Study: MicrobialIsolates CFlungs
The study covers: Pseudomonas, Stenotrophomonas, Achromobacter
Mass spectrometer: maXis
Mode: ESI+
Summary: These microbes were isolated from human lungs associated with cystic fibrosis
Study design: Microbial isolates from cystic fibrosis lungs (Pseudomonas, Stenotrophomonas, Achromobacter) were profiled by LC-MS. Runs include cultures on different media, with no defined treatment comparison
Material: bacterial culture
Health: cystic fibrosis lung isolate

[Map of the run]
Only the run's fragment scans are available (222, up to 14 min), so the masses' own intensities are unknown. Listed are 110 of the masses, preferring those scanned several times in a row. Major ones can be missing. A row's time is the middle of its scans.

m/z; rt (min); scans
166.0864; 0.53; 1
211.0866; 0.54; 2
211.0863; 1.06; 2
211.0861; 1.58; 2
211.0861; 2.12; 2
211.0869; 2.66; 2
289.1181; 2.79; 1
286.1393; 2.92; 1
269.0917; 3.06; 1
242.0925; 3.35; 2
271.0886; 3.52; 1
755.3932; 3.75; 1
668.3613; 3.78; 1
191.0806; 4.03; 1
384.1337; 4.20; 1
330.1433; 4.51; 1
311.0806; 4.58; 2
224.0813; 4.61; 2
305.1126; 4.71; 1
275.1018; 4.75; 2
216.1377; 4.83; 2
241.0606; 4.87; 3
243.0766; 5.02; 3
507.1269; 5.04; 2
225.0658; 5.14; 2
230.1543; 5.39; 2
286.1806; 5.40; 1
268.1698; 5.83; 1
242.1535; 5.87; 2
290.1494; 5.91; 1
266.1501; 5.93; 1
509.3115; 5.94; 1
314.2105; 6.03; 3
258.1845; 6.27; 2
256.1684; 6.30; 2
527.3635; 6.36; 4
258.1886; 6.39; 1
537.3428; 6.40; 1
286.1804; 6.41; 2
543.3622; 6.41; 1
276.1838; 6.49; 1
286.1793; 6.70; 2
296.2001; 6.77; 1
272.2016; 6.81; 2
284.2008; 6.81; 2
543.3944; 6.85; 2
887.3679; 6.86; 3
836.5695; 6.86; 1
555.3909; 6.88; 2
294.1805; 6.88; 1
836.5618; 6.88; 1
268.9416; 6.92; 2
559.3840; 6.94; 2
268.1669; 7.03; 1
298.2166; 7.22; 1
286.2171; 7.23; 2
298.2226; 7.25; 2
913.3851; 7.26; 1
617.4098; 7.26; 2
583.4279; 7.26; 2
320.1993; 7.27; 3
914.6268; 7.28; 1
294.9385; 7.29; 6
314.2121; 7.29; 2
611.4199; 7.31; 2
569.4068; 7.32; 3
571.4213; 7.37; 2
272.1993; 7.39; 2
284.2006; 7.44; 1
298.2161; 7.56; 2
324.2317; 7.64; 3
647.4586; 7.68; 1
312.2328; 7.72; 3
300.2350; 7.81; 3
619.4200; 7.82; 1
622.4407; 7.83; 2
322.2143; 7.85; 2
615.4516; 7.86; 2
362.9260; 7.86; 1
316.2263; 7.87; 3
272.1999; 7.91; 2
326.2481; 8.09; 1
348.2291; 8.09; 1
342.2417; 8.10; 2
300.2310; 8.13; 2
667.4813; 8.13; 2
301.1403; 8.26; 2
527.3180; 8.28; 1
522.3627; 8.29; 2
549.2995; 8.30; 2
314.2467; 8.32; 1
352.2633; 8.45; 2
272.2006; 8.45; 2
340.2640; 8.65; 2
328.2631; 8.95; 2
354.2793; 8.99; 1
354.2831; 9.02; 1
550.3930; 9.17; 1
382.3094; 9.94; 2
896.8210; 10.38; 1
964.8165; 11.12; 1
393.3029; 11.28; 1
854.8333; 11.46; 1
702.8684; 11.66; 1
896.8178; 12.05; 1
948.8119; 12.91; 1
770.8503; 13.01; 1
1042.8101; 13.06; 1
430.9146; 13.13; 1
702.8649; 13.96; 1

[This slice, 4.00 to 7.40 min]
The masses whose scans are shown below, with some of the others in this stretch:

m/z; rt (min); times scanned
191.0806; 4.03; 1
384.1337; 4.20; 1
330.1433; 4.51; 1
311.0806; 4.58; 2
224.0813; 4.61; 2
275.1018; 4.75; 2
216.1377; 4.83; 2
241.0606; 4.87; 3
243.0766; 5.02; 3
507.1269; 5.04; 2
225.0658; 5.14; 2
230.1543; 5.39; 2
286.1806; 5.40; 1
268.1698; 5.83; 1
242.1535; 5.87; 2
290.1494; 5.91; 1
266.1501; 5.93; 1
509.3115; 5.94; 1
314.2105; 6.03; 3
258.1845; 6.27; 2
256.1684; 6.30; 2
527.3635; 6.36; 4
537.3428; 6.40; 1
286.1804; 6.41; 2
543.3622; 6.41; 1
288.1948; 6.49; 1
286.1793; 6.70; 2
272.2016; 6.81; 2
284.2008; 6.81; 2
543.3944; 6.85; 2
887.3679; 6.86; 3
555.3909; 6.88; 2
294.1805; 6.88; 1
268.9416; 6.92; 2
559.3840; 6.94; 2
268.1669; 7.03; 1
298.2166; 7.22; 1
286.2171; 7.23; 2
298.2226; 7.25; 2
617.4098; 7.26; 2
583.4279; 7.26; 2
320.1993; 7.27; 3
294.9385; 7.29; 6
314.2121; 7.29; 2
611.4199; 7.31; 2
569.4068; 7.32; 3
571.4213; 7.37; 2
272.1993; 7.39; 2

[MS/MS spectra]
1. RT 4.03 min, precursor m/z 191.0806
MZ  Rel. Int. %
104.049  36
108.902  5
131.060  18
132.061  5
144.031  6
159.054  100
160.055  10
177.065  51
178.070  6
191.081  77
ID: C10H11N2O2+; most likely C10H10N2O2 as [M+H]+. No structure assigned. Confidence 0.83.
Peaks:
- 191.081 C10H11N2O2+ (precursor)
- 177.065 C9H9N2O2+ (loss of CH2)
- 159.054 C9H7N2O+ (loss of CH4O)
- 131.060 C8H7N2+ (loss of C2H4O2)
- 104.049 C7H6N+ (loss of C3H5NO2)

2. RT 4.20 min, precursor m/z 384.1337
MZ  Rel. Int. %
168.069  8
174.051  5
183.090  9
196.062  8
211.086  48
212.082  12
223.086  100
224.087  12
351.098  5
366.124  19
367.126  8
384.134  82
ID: Ranked ion formulas (unconfirmed): C21H17F3N3O+, score 0.67; C14H28NO7P2+, score 0.11. The first would be C21H16F3N3O as [M+H]+. Under C21H17F3N3O+: peaks explained: 366.124 C21H15F3N3+, 223.086 C14H11N2O+, 212.082 C12H10N3O+, 211.086 C13H11N2O+, 183.090 C12H11N2+, 174.051 C8H7F3N+. Mass differences fit H2O to 366.124.

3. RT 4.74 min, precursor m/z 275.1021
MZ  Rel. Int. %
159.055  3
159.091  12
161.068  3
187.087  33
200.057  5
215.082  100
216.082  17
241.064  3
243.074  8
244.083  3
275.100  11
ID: C14H15N2O4+; most likely C14H14N2O4 as [M+H]+. No structure assigned. Confidence 0.77.
Peaks:
- 275.100 C14H15N2O4+ (precursor)
- 243.074 C13H11N2O3+ (loss of CH4O)
- 215.082 C12H11N2O2+ (loss of C2H4O2)
- 187.087 C11H11N2O+ (loss of C3H4O3)
- 159.091 C10H11N2+ (loss of C4H4O4)

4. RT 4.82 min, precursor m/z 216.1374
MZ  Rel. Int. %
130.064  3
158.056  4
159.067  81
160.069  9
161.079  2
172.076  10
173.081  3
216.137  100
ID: [M+H]+ of C14H17NO; best candidate, uncertain: Pseudane V, CCCCCc1cc(=O)c2ccccc2[nH]1. Confidence 0.55. Likely class: Quinolines and derivatives.
Peaks:
- 216.137 C14H18NO+ (precursor)
- 172.076 C11H10NO+ (loss of C3H8)
Possible structures for C14H17NO [M+H]+ (probability):
- Pseudane V, CCCCCc1cc(=O)c2ccccc2[nH]1 (0.55)
- 2-isopentylquinoline-4-one, CC(C)CCc1cc(=O)c2ccccc2[nH]1 (0.10)
- not listed (0.35)

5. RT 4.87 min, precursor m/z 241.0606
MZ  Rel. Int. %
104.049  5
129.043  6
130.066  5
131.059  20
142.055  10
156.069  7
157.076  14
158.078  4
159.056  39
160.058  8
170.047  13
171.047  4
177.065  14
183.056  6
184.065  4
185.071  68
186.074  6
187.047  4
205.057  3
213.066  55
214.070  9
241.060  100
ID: C13H9N2O3+; most likely C13H8N2O3 as [M+H]+. No structure assigned. Confidence 0.73.
Peaks:
- 241.060 C13H9N2O3+ (precursor)
- 213.066 C12H9N2O2+ (loss of CO)
- 185.071 C11H9N2O+ (loss of C2O2)
- 183.056 C11H7N2O+ (loss of C2H2O2)
- 157.076 C10H9N2+ (loss of C3O3)
- 129.043 C8H5N2+ (loss of C5H4O3)
- 104.049 C7H6N+ (loss of C6H3NO3)

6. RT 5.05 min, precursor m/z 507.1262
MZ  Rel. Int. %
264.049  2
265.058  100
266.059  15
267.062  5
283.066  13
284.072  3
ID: Ranked ion formulas (unconfirmed): C27H23O10+, score 0.16.

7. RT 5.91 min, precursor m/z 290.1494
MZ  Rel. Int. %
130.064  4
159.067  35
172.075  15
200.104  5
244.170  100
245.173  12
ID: The ion is C18H21NNaO+. This ion alone may not settle the call. Some main peaks are unassigned, so the spectrum may be mixed.

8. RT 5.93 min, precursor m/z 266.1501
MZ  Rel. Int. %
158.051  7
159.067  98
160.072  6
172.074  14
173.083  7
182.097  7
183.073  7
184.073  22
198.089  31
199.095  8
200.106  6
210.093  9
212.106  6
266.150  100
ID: Ranked ion formulas (unconfirmed): C13H20N3O3+, score 0.72. The first would be C13H19N3O3 as [M+H]+. Under C13H20N3O3+: assigned ions: 198.089 C8H12N3O3+, 172.074 C11H10NO+. Mass differences fit C5H8 to 198.089.

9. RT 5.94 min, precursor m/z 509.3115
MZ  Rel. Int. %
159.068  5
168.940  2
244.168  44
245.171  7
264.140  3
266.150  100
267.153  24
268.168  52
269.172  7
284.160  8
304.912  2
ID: Best ion formula, uncertain: C32H42N2NaO2+. Confidence 0.77.
Peaks:
- 284.160 C16H23NNaO2+
- 266.150 C16H21NNaO+

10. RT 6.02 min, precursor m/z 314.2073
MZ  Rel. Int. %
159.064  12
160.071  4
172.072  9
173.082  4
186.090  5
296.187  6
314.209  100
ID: The ion is C20H28NO2+. This scan alone may not settle the call.

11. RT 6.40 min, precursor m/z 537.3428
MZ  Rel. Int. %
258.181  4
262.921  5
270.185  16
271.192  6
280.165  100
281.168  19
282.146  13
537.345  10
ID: [2M+Na]+ of C17H23NO; best candidate, uncertain: 2-n-octyl-4-hydroxyquinoline, CCCCCCCCc1cc(=O)c2ccccc2[nH]1. This ion alone may not settle the call. Confidence 0.58.
Peaks:
- 537.345 C34H46N2NaO2+ (precursor)
- 280.165 C17H23NNaO+
- 258.181 C15H25NNaO+

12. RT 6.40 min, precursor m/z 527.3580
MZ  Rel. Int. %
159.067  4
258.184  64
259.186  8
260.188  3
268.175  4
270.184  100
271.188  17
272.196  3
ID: Best ion formula, uncertain: C35H47N2O2+. Confidence 0.73.
Peaks:
- 270.184 C18H24NO+
- 258.184 C17H24NO+

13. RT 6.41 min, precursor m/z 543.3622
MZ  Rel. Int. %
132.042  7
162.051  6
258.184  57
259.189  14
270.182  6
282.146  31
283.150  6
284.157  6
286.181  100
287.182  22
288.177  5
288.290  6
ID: Ranked ion formulas (unconfirmed): C28H51N2O8+, score 0.13.

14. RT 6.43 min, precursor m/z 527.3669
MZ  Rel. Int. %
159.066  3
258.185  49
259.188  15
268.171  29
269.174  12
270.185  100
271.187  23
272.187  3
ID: Best ion formula, uncertain: C35H47N2O2+. Confidence 0.73.
Peaks:
- 270.185 C18H24NO+
- 268.171 C18H22NO+
- 258.185 C17H24NO+

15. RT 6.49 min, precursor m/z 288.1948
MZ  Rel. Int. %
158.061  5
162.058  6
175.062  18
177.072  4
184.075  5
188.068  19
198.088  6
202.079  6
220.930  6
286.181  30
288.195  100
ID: Best ion formula, uncertain: C18H26NO2+.

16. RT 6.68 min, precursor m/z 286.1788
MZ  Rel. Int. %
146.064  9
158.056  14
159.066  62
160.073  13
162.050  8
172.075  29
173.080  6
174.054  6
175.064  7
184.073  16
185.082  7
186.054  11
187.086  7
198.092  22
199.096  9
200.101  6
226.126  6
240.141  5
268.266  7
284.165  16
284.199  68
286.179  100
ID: C18H24NO2+; most likely C18H23NO2 as [M+H]+. No structure assigned.

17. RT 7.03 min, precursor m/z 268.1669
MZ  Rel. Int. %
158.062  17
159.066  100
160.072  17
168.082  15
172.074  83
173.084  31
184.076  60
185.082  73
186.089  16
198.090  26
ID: Ranked ion formulas (unconfirmed): C18H22NO+, score 0.55. The first would be C18H21NO as [M+H]+. Under C18H22NO+: fragments: 198.090 C13H12NO+, 184.076 C12H10NO+, 172.074 C11H10NO+, 168.082 C12H10N+.

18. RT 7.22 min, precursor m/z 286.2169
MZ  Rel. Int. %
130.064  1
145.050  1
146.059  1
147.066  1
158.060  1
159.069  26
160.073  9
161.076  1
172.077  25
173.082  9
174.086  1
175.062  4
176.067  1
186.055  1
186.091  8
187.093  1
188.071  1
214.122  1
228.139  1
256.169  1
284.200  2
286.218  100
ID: Tentatively 2-Decyl-1H-quinolin-4-one, CCCCCCCCCCc1cc(=O)c2ccccc2[nH]1 or a related isomer (C19H27NO, [M+H]+). Confidence 0.53.
Peaks:
- 286.218 C19H28NO+ (precursor)
- 256.169 C17H22NO+ (loss of C2H6)
- 186.091 C12H12NO+ (loss of C7H16)
- 172.077 C11H10NO+ (loss of C8H18)
- 158.060 C10H8NO+ (loss of C9H20)
- 146.059 C9H8NO+ (loss of C10H20)
- 130.064 C9H8N+ (loss of C10H20O)

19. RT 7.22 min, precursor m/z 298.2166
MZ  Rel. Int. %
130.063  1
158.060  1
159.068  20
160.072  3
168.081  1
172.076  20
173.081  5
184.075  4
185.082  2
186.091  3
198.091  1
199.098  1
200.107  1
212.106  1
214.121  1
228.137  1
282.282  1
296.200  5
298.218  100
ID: C20H27NO, [M+H]+: C(C)CCCCCCC=CCc1cc(=O)c2ccccc2[nH]1 or an isomer (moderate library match). The spectrum does not place double bonds or branches.
Peaks:
- 298.218 C20H28NO+ (precursor)
- 228.137 C15H18NO+ (loss of C5H10)
- 200.107 C13H14NO+ (loss of C7H14)
- 198.091 C13H12NO+ (loss of C7H16)
- 186.091 C12H12NO+ (loss of C8H16)
- 184.075 C12H10NO+ (loss of C8H18)
- 172.076 C11H10NO+ (loss of C9H18)
- 158.060 C10H8NO+ (loss of C10H20)
- 130.063 C9H8N+ (loss of C11H20O)

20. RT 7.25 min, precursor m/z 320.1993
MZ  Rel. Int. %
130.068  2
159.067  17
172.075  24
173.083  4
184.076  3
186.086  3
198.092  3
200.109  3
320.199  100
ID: Comes out with scan 19, and together they fit one molecule, C20H27NO, as [M+H]+ there and [M+Na]+ here. Tentatively CCCCCCCCC=CCc1cc(=O)c2ccccc2[nH]1 or a related isomer (C20H27NO, [M+Na]+). This ion alone may not settle the call. Confidence 0.62.
Peaks:
- 320.199 C20H27NNaO+ (precursor)
- 200.109 C13H14NO+ (loss of C7H13Na)
- 198.092 C13H12NO+ (loss of C7H15Na)
- 184.076 C12H10NO+ (loss of C8H17Na)
- 172.075 C11H10NO+ (loss of C9H17Na)

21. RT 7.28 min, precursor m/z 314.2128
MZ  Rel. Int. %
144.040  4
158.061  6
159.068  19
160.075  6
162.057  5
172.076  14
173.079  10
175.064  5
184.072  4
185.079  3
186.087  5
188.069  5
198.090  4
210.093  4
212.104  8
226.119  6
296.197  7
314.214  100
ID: C20H28NO2+; most likely C20H27NO2 as [M+H]+. No structure assigned. Confidence 0.88. Likely class: Quinolines and derivatives.
Peaks:
- 314.214 C20H28NO2+ (precursor)
- 296.197 C20H26NO+ (loss of H2O)
- 198.090 C13H12NO+ (loss of C7H16O)
- 188.069 C11H10NO2+ (loss of C9H18)
- 172.076 C11H10NO+ (loss of C9H18O)
- 160.075 C10H10NO+ (loss of C10H18O)
- 158.061 C10H8NO+ (loss of C10H20O)
Possible structures for C20H27NO2 [M+H]+ (probability):
- 2-((Z)-undec-4'-enyl)-4-hydroxyquinoline N-oxide, CCCCCCC=CCCCc1cc(O)c2ccccc2[n+]1[O-] (0.44)
- not listed (0.56)

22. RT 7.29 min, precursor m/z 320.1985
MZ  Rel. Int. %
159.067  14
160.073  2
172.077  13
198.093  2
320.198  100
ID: Appears at about the same time as scan 19, and together they fit one molecule, C20H27NO, as [M+H]+ there and [M+Na]+ here. Tentatively CCCCCCCCC=CCc1cc(=O)c2ccccc2[nH]1 or a related isomer (C20H27NO, [M+Na]+). This ion alone may not settle the call. Confidence 0.63.
Peaks:
- 320.198 C20H27NNaO+ (precursor)
- 198.093 C13H12NO+ (loss of C7H15Na)
- 172.077 C11H10NO+ (loss of C9H17Na)
- 160.073 C8H11NNaO+ (loss of C12H16)

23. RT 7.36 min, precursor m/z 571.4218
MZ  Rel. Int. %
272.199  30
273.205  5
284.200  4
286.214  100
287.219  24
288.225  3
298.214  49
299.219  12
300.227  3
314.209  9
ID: Possibly a dimer of the ion at 286.214. Ranked ion formulas (unconfirmed): C32H59O8+, score 0.17.

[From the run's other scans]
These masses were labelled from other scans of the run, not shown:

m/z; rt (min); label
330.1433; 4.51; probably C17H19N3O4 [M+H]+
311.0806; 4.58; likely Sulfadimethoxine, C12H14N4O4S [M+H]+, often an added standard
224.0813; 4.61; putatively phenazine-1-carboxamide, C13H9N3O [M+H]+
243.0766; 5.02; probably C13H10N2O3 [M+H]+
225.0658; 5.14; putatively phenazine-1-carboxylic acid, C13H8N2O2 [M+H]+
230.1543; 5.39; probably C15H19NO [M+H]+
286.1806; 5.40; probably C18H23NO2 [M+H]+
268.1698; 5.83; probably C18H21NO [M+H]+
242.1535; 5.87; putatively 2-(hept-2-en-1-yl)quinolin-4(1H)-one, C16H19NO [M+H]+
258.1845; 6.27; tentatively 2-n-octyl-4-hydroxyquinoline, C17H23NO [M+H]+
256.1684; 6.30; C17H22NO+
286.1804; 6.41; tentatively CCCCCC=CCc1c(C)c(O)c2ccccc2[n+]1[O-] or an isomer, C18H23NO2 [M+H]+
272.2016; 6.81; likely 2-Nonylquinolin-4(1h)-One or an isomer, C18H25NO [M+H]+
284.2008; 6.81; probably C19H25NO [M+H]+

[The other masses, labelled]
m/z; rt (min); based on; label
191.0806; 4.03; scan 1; probably C10H10N2O2 [M+H]+
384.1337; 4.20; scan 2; not assigned
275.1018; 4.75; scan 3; probably C14H14N2O4 [M+H]+
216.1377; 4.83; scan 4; tentatively Pseudane V, C14H17NO [M+H]+
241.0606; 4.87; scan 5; probably C13H8N2O3 [M+H]+
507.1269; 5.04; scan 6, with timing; probably [2M+Na]+ of the molecule that gives 243.0766 (C13H10N2O3)
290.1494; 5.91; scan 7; probably C18H21NNaO+ (the spectrum may be mixed)
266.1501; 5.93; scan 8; not assigned
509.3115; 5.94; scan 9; tentatively C32H42N2NaO2+
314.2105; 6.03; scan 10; probably C20H28NO2+
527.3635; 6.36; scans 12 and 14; tentatively C35H47N2O2+
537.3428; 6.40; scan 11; tentatively 2-n-octyl-4-hydroxyquinoline, C17H23NO [2M+Na]+
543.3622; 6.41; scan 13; not assigned
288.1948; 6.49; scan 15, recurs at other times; tentatively C18H26NO2+ (perhaps background, or a peak's tail)
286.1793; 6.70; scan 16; probably C18H23NO2 [M+H]+
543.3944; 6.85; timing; probably [2M+H]+ of the molecule that gives 272.2016 (likely 2-Nonylquinolin-4(1h)-One or an isomer)
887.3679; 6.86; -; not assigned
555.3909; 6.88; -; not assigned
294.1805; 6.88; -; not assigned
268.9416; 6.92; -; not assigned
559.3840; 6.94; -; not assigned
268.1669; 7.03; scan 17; not assigned
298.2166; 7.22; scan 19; tentatively CCCCCCCCC=CCc1cc(=O)c2ccccc2[nH]1 or an isomer, C20H27NO [M+H]+
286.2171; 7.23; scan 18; tentatively 2-Decyl-1H-quinolin-4-one or an isomer, C19H27NO [M+H]+
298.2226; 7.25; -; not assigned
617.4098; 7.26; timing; probably [2M+Na]+ of the molecule that gives 298.2166 (tentatively CCCCCCCCC=CCc1cc(=O)c2ccccc2[nH]1 or an isomer)
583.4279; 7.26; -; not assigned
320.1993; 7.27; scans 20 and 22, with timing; probably [M+Na]+ of the molecule that gives 298.2166 (tentatively CCCCCCCCC=CCc1cc(=O)c2ccccc2[nH]1 or an isomer)
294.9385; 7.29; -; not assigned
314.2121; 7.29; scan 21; probably C20H27NO2 [M+H]+
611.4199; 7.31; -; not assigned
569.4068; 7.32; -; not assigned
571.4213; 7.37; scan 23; not assigned
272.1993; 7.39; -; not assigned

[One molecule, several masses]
- At 5.02 min, 2 masses probably come from one molecule, C13H10N2O3: 243.0766 [M+H]+ and 507.1269 [2M+Na]+.
- At 6.81 min, 2 masses probably come from one molecule, likely 2-Nonylquinolin-4(1h)-One or an isomer (C18H25NO): 272.2016 [M+H]+ and 543.3944 [2M+H]+.
- At 7.22 min, 3 masses probably come from one molecule, tentatively CCCCCCCCC=CCc1cc(=O)c2ccccc2[nH]1 or an isomer (C20H27NO): 298.2166 [M+H]+, 320.1993 [M+Na]+ and 617.4098 [2M+Na]+.